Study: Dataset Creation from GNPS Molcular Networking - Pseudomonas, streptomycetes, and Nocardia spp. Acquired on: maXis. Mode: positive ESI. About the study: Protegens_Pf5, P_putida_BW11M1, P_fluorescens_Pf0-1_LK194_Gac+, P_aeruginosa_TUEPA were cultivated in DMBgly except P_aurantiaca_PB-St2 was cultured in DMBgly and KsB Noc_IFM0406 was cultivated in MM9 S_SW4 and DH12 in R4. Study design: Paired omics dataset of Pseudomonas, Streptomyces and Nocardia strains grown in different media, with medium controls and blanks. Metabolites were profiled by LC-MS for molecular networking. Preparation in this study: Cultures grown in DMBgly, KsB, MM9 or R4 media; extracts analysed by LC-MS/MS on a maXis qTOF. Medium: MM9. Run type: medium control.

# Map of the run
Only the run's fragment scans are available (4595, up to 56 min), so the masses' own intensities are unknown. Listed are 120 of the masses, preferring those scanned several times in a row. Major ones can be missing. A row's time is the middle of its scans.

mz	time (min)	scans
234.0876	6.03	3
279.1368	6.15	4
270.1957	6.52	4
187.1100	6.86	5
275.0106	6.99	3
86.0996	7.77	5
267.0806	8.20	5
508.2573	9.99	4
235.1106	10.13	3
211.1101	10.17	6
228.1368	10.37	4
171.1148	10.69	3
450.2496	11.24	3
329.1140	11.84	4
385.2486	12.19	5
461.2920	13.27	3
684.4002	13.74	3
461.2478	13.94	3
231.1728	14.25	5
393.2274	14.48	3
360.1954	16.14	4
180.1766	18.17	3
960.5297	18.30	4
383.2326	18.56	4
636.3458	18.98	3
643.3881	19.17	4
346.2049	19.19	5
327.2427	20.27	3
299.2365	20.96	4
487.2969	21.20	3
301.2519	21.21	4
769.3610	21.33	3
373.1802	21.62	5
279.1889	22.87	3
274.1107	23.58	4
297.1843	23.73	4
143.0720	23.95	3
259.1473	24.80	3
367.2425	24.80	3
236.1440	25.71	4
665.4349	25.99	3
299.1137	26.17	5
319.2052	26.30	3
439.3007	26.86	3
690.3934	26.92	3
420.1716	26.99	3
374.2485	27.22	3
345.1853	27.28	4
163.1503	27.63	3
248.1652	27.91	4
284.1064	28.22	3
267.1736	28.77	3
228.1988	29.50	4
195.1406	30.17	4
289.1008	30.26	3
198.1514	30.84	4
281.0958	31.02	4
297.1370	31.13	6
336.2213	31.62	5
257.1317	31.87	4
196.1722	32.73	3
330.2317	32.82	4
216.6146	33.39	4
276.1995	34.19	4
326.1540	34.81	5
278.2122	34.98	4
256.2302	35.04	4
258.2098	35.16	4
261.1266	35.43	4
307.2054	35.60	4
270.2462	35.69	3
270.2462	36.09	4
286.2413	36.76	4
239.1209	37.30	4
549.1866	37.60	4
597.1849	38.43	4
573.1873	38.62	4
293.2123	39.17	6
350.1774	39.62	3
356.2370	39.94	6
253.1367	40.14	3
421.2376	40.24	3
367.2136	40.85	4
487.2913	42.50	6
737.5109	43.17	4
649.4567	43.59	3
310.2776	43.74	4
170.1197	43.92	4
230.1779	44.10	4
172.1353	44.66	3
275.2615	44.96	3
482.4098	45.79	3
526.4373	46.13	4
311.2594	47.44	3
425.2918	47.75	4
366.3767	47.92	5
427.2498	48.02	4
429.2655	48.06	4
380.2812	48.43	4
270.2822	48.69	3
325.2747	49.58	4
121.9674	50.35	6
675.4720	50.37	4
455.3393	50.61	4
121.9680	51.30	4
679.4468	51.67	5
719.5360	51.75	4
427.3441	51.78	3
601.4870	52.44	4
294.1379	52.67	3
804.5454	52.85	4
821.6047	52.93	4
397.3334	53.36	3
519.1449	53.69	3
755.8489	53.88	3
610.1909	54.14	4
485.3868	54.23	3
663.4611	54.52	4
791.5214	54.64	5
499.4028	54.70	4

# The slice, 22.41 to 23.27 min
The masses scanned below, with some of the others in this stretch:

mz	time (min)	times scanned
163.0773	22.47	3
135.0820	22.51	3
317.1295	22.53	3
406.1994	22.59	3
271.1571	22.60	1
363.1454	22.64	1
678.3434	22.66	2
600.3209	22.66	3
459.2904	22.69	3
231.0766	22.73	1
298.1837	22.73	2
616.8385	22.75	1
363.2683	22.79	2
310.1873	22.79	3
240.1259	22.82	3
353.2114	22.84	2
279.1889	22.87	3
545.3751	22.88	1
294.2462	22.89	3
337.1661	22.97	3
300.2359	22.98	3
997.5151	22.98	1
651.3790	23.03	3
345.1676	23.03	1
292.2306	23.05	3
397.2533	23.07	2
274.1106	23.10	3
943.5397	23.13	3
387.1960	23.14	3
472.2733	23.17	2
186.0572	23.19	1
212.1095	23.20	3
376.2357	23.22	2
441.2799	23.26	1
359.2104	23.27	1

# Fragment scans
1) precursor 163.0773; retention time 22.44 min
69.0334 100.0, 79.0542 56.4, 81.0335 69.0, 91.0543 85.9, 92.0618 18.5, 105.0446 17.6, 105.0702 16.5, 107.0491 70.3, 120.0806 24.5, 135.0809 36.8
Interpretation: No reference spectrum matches. Tentative formulas, best first: C10H11O2+ 0.88. Under C10H11O2+: fragments: 135.0809 C9H11O+, 107.0491 C7H7O+, 105.0702 C8H9+, 91.0543 C7H7+, 81.0335 C5H5O+, 79.0542 C6H7+, 69.0334 C4H5O+. Mass differences fit CO to 135.0809.

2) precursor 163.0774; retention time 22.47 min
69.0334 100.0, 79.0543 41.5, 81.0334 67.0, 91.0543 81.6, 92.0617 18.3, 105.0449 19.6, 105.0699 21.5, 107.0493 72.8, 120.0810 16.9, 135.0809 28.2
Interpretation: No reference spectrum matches. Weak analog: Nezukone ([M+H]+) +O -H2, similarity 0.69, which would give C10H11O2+. Tentative formulas, best first: C10H11O2+ 0.76. Under C10H11O2+: fragments: 135.0809 C9H11O+, 107.0493 C7H7O+, 105.0699 C8H9+, 91.0543 C7H7+, 81.0334 C5H5O+, 79.0543 C6H7+, 69.0334 C4H5O+. Mass differences fit CO to 135.0809.

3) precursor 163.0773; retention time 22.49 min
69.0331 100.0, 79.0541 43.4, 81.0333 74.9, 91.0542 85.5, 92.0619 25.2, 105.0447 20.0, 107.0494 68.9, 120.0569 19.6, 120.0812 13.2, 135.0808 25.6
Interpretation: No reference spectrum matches. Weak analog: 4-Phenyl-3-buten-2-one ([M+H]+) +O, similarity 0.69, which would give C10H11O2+. Tentative formulas, best first: C10H11O2+ 0.85. Under C10H11O2+: assigned product ions: 135.0808 C9H11O+, 107.0494 C7H7O+, 91.0542 C7H7+, 81.0333 C5H5O+, 79.0541 C6H7+, 69.0331 C4H5O+. Mass differences fit CO to 135.0808.

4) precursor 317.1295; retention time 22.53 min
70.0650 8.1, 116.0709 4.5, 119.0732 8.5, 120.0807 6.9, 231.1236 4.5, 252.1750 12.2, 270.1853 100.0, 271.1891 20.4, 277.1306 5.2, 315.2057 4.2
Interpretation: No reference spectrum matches. Formula: undetermined. Small ions: 120.0807 C8H10N+, 70.0650 C4H8N+.

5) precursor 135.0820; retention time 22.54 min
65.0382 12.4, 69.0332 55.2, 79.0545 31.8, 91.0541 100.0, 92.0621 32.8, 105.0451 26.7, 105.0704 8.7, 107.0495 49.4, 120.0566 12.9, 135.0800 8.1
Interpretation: Ion formula C9H11O+; adduct and structure open. Estimated probability 1.00.
Peak formulas, by exact mass:
- 65.0382: C5H5+
- 69.0332: C4H5O+
- 79.0545: C6H7+
- 91.0541: C7H7+
- 92.0621: C7H8+•
- 105.0704: C8H9+
- 107.0495: C7H7O+
- 120.0566: C8H8O+•
- 135.0800: C9H11O+ precursor

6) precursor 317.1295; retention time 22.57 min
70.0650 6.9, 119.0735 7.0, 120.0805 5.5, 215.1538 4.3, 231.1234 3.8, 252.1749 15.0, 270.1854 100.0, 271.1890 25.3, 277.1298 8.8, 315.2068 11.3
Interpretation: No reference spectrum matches. Formula: undetermined. Small ions: 70.0650 C4H8N+.

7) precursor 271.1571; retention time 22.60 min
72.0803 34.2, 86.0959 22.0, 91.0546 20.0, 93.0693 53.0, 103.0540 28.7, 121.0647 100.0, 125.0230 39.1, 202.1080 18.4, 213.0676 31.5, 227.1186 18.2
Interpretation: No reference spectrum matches. Formula: undetermined. Small ions: 121.0647 C8H9O+, 93.0693 C7H9+, 91.0546 C7H7+, 86.0959 C5H12N+, 72.0803 C4H10N+. Commonly read as 91.0546 (benzyl or tropylium), 86.0959 (leucine or isoleucine immonium), though other structures fit.

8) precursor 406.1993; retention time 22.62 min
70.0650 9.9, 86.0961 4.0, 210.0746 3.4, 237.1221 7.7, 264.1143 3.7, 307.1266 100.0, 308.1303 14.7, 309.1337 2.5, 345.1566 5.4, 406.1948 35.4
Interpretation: C18H29N3NaO6+; most likely C18H29N3O6 as [M+Na]+. No structure assigned. Estimated probability 0.96.
Peak formulas, by exact mass:
- 70.0650: C4H8N+
- 86.0961: C5H12N+
- 237.1221: C10H18N2NaO3+
- 307.1266: C13H20N2NaO5+
- 406.1948: C18H29N3NaO6+ precursor

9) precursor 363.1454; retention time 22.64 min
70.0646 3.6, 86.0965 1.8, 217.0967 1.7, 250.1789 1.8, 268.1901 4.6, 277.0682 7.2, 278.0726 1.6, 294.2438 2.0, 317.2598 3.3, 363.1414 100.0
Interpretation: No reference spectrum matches. Formula: undetermined. Small ions: 86.0965 C5H12N+. Commonly read as 86.0965 (leucine or isoleucine immonium), though other structures fit.

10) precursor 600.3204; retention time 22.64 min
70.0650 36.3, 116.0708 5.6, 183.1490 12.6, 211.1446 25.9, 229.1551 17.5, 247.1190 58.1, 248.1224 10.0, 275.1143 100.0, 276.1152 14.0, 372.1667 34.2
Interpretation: Best ion formula, uncertain: C29H42N7O7+. Estimated probability 0.62.
Peak formulas, by exact mass:
- 70.0650: C4H8N+
- 116.0708: C5H10NO2+
- 183.1490: C10H19N2O+
- 211.1446: C11H19N2O2+
- 229.1551: C11H21N2O3+
- 247.1190: C12H15N4O2+
- 275.1143: C13H15N4O3+
- 372.1667: C18H22N5O4+

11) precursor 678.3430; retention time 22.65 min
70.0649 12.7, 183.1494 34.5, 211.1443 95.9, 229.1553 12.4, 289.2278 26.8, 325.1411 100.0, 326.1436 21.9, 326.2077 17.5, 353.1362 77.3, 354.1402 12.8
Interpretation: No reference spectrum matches. Formula: undetermined. Small ions: 70.0649 C4H8N+.

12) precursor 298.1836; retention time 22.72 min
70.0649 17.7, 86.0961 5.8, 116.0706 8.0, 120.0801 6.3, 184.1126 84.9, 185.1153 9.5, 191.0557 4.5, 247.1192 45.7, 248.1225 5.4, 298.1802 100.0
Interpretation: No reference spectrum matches. Formula: undetermined. Small ions: 116.0706 C5H10NO2+, 86.0961 C5H12N+, 70.0649 C4H8N+. Commonly read as 70.0649 (proline immonium), though other structures fit.

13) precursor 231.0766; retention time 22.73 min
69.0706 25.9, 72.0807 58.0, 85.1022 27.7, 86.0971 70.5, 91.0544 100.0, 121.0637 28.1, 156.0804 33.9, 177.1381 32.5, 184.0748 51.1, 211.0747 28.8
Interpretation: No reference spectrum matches. Formula: undetermined. Small ions: 156.0804 C11H10N+, 91.0544 C7H7+. Commonly read as 91.0544 (benzyl or tropylium), though other structures fit.

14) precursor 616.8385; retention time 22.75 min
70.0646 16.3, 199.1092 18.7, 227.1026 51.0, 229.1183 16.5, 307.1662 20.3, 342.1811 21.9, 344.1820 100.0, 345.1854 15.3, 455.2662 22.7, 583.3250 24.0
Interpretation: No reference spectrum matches. Formula: undetermined. Small ions: 70.0646 C4H8N+. Commonly read as 70.0646 (proline immonium), though other structures fit.

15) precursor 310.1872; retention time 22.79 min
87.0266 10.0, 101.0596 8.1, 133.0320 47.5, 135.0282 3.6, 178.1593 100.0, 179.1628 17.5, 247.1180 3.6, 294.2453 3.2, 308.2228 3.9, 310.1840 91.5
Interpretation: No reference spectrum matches. Tentative formulas, best first: C17H28NO2S+ 0.20. Small ions: 101.0596 C5H9O2+.

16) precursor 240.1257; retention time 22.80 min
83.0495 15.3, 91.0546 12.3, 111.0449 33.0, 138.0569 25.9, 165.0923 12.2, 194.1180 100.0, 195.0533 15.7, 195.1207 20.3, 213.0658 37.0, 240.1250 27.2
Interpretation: Best ion formula, uncertain: C12H18NO4+. Estimated probability 0.82. Class: Carboxylic acids and derivatives.
Peak formulas, by exact mass:
- 83.0495: C5H7O+
- 91.0546: C7H7+
- 111.0449: C6H7O2+
- 194.1180: C11H16NO2+
- 240.1250: C12H18NO4+ precursor

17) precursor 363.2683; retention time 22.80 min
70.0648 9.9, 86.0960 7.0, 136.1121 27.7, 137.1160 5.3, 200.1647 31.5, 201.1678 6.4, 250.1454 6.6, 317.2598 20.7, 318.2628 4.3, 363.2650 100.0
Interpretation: Ion formula C21H35N2O3+; adduct and structure open. Estimated probability 0.97. Class: Carboxylic acids and derivatives.
Peak formulas, by exact mass:
- 70.0648: C4H8N+
- 86.0960: C5H12N+
- 136.1121: C9H14N+
- 200.1647: C11H22NO2+
- 317.2598: C20H33N2O+
- 363.2650: C21H35N2O3+ precursor

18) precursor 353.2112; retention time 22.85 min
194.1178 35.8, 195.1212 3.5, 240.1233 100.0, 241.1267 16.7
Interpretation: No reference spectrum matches. Tentative formulas, best first: C18H29N2O5+ 0.14.

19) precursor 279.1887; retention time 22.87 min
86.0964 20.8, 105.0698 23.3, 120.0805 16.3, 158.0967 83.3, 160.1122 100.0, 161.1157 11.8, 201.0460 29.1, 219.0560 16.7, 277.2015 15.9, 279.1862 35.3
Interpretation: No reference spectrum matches. Tentative formulas, best first: C19H23N2+ 0.75. Top candidate: [M+H]+ of C19H22N2. Under C19H23N2+: assigned ions: 160.1122 C11H14N+, 158.0967 C11H12N+, 120.0805 C8H10N+, 105.0698 C8H9+, 86.0964 C5H12N+.

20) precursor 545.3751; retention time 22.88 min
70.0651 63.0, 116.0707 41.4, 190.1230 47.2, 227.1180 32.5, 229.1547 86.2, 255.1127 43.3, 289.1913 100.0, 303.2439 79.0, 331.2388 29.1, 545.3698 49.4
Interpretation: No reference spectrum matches. Tentative formulas, best first: C30H49N4O5+ 0.25. Small ions: 116.0707 C5H10NO2+, 70.0651 C4H8N+. Commonly read as 70.0651 (proline immonium), though other structures fit.

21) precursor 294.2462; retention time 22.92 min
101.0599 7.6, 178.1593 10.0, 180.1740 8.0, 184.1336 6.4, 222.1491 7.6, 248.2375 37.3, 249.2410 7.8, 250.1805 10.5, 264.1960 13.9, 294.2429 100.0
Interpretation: C18H32NO2+; most likely C18H31NO2 as [M+H]+. No structure assigned. Estimated probability 0.77.
Peak formulas, by exact mass:
- 101.0599: C5H9O2+
- 178.1593: C12H20N+
- 180.1740: C12H22N+
- 184.1336: C10H18NO2+
- 222.1491: C13H20NO2+
- 248.2375: C17H30N+
- 250.1805: C15H24NO2+
- 264.1960: C16H26NO2+
- 294.2429: C18H32NO2+ precursor

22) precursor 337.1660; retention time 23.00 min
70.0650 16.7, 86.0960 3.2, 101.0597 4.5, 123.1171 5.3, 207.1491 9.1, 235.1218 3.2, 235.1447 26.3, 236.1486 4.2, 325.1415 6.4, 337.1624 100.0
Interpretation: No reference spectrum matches. Formula: undetermined. Small ions: 123.1171 C9H15+, 101.0597 C5H9O2+, 86.0960 C5H12N+, 70.0650 C4H8N+. Commonly read as 70.0650 (proline immonium), though other structures fit.

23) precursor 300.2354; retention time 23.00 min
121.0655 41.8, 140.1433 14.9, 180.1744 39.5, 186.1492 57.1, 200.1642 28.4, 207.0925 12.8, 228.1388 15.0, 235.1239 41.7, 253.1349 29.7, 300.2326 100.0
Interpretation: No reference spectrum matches. Formula: undetermined. Small ions: 140.1433 C9H18N+.

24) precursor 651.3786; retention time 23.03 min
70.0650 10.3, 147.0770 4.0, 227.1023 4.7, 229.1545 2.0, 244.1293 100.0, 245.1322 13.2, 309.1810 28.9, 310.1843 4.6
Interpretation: Ion formula C31H51N6O9+; adduct and structure open. Estimated probability 0.95.
Peak formulas, by exact mass:
- 70.0650: C4H8N+
- 147.0770: C5H11N2O3+
- 227.1023: C10H15N2O4+
- 244.1293: C10H18N3O4+
- 309.1810: C16H25N2O4+

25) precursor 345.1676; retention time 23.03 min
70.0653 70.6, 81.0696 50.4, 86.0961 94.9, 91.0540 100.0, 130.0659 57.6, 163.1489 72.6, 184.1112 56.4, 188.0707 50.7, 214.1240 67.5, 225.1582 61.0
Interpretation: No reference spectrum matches. Formula: undetermined. Small ions: 163.1489 C12H19+, 130.0659 C9H8N+, 91.0540 C7H7+, 86.0961 C5H12N+, 81.0696 C6H9+, 70.0653 C4H8N+. Commonly read as 130.0659 (indole methylene), 91.0540 (benzyl or tropylium), 86.0961 (leucine or isoleucine immonium), though other structures fit.

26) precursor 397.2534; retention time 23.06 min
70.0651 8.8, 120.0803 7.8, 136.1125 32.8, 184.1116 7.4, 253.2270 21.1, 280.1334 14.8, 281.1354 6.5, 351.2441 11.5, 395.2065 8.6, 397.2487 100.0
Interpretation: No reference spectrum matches. Tentative formulas, best first: C24H33N2O3+ 0.65. Top candidate: [M+H]+ of C24H32N2O3. Under C24H33N2O3+: fragments: 351.2441 C23H31N2O+, 280.1334 C18H18NO2+, 184.1116 C13H14N+, 136.1125 C9H14N+, 120.0803 C8H10N+, 70.0651 C4H8N+. Mass differences fit CH2O2 to 351.2441.

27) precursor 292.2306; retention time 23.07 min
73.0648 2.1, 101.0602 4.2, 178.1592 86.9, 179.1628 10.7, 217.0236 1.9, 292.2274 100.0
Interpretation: Best ion formula, uncertain: C18H30NO2+. Estimated probability 0.81.
Peak formulas, by exact mass:
- 101.0602: C5H9O2+
- 178.1592: C12H20N+
- 292.2274: C18H30NO2+ precursor

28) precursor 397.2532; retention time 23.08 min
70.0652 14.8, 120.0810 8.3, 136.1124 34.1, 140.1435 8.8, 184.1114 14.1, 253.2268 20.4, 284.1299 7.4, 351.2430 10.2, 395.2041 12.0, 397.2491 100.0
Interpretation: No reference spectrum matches. Formula: undetermined. Small ions: 140.1435 C9H18N+, 136.1124 C9H14N+, 120.0810 C8H10N+, 70.0652 C4H8N+. Commonly read as 120.0810 (phenylalanine immonium), 70.0652 (proline immonium), though other structures fit.

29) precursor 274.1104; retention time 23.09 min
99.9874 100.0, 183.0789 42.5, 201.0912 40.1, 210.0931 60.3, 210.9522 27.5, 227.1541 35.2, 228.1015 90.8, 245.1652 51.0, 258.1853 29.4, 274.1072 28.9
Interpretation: Best ion formula, uncertain: C15H16NO4+.

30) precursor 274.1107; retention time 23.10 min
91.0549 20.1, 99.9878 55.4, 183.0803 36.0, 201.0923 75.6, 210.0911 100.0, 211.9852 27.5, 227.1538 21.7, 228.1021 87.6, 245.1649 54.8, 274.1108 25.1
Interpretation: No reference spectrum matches. Formula: undetermined. Mass differences fit CH2O2 to 228.1021, CH2O2 + H2O to 210.0911. Small ions: 91.0549 C7H7+. Commonly read as 91.0549 (benzyl or tropylium), though other structures fit.

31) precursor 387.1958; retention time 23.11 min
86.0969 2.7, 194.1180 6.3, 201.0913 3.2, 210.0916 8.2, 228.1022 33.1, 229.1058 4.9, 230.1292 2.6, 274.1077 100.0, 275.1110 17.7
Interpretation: Best ion formula, uncertain: C21H27N2O5+. Estimated probability 0.51.
Peak formulas, by exact mass:
- 194.1180: C11H16NO2+
- 210.0916: C14H12NO+
- 228.1022: C14H14NO2+
- 274.1077: C15H16NO4+

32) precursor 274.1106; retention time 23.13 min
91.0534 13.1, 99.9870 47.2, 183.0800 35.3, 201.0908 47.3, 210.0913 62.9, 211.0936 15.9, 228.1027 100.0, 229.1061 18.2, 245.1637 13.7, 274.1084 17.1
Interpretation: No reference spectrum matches. Tentative formulas, best first: C15H16NO4+ 0.90. Top candidate: [M+H]+ of C15H15NO4. Under C15H16NO4+: fragments: 228.1027 C14H14NO2+, 210.0913 C14H12NO+, 201.0908 C13H13O2+, 183.0800 C13H11O+, 91.0534 C7H7+. Mass differences fit CH2O2 to 228.1027, CH2O2 + H2O to 210.0913.

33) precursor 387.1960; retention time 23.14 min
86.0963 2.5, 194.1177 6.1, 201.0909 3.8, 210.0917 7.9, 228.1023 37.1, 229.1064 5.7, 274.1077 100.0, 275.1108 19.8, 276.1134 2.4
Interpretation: Best ion formula, uncertain: C21H27N2O5+. Estimated probability 0.51.
Peak formulas, by exact mass:
- 194.1177: C11H16NO2+
- 210.0917: C14H12NO+
- 228.1023: C14H14NO2+
- 274.1077: C15H16NO4+

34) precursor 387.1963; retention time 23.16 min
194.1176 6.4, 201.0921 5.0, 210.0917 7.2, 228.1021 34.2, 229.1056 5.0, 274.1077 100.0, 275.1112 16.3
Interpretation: Best ion formula, uncertain: C21H27N2O5+. Estimated probability 0.51.
Peak formulas, by exact mass:
- 194.1176: C11H16NO2+
- 201.0921: C13H13O2+
- 210.0917: C14H12NO+
- 228.1021: C14H14NO2+
- 274.1077: C15H16NO4+

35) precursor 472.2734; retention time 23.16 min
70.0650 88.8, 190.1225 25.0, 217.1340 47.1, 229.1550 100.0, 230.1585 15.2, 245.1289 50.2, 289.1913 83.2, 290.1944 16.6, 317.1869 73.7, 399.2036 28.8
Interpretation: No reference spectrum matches. Formula: undetermined. Small ions: 70.0650 C4H8N+. Commonly read as 70.0650 (proline immonium), though other structures fit.

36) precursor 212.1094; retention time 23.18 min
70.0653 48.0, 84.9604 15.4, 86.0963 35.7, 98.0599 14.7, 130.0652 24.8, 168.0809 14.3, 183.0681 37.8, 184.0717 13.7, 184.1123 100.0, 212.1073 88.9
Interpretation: Ion formula C14H14NO+; adduct and structure open. Estimated probability 1.00.
Peak formulas, by exact mass:
- 70.0653: C4H8N+
- 98.0599: C5H8NO+
- 130.0652: C9H8N+
- 168.0809: C12H10N+
- 183.0681: C12H9NO+•
- 184.1123: C13H14N+
- 212.1073: C14H14NO+ precursor
Candidates for C14H13NO [M+H]+, with the chance of each:
- 2-ethylidene-4,9-dihydro-3H-carbazol-1-one, CC=C1CCc2c([nH]c3ccccc23)C1=O: 0.13
- 1-ethyl-9H-carbazol-2-ol, CCc1c(O)ccc2c1[nH]c1ccccc12: 0.04
- not listed: 0.83

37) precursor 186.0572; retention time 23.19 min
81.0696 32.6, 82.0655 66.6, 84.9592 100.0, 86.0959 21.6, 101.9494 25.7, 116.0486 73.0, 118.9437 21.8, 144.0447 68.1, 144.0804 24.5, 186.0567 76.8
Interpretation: Best ion formula, uncertain: C11H8NO2+. The call may need more than this one scan. Some main peaks are unassigned, so the spectrum may be mixed.

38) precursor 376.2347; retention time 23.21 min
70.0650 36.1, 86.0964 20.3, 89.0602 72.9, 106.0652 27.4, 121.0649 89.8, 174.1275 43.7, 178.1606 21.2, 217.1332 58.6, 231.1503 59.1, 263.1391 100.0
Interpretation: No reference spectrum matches. Formula: undetermined. Small ions: 174.1275 C12H16N+, 121.0649 C8H9O+, 106.0652 C7H8N+, 89.0602 C4H9O2+, 86.0964 C5H12N+, 70.0650 C4H8N+. Commonly read as 89.0602 (polyethylene glycol unit), 86.0964 (leucine or isoleucine immonium), 70.0650 (proline immonium), though other structures fit.

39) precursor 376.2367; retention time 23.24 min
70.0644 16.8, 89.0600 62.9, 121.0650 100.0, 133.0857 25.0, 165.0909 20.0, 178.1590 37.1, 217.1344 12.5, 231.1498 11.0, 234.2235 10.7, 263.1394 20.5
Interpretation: Best ion formula, uncertain: C18H34NO7+. Estimated probability 0.60.
Peak formulas, by exact mass:
- 70.0644: C4H8N+
- 89.0600: C4H9O2+
- 121.0650: C8H9O+
- 133.0857: C6H13O3+
- 165.0909: C10H13O2+
- 178.1590: C12H20N+

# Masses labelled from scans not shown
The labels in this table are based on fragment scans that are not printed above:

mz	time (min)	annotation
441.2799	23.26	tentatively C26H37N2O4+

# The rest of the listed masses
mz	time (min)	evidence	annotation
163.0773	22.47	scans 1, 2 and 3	unknown
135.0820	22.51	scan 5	C9H11O+
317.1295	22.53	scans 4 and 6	unknown
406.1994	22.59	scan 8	probably C18H29N3O6 [M+Na]+
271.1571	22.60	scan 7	unknown
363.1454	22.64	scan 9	unknown
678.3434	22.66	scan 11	unknown
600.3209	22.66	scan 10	tentatively C29H42N7O7+
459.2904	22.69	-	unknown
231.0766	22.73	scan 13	unknown
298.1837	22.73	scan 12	unknown
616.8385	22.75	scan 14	unknown
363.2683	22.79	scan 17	C21H35N2O3+
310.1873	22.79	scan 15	unknown
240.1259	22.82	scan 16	tentatively C12H18NO4+
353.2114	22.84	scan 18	unknown
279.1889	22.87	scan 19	unknown
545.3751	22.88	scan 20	unknown
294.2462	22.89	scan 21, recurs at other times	probably C18H31NO2 [M+H]+ (perhaps background, or a peak's tail)
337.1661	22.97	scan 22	unknown
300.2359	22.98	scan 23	unknown
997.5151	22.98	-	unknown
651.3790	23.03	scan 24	C31H51N6O9+
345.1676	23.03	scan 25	unknown
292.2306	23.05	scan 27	tentatively C18H30NO2+
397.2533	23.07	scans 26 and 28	unknown
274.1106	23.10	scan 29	tentatively C15H16NO4+
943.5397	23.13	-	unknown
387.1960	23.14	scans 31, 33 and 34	tentatively C21H27N2O5+
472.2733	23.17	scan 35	unknown
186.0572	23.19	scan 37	tentatively C11H8NO2+ (the spectrum may be mixed)
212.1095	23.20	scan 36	C14H14NO+
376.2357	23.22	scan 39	tentatively C18H34NO7+
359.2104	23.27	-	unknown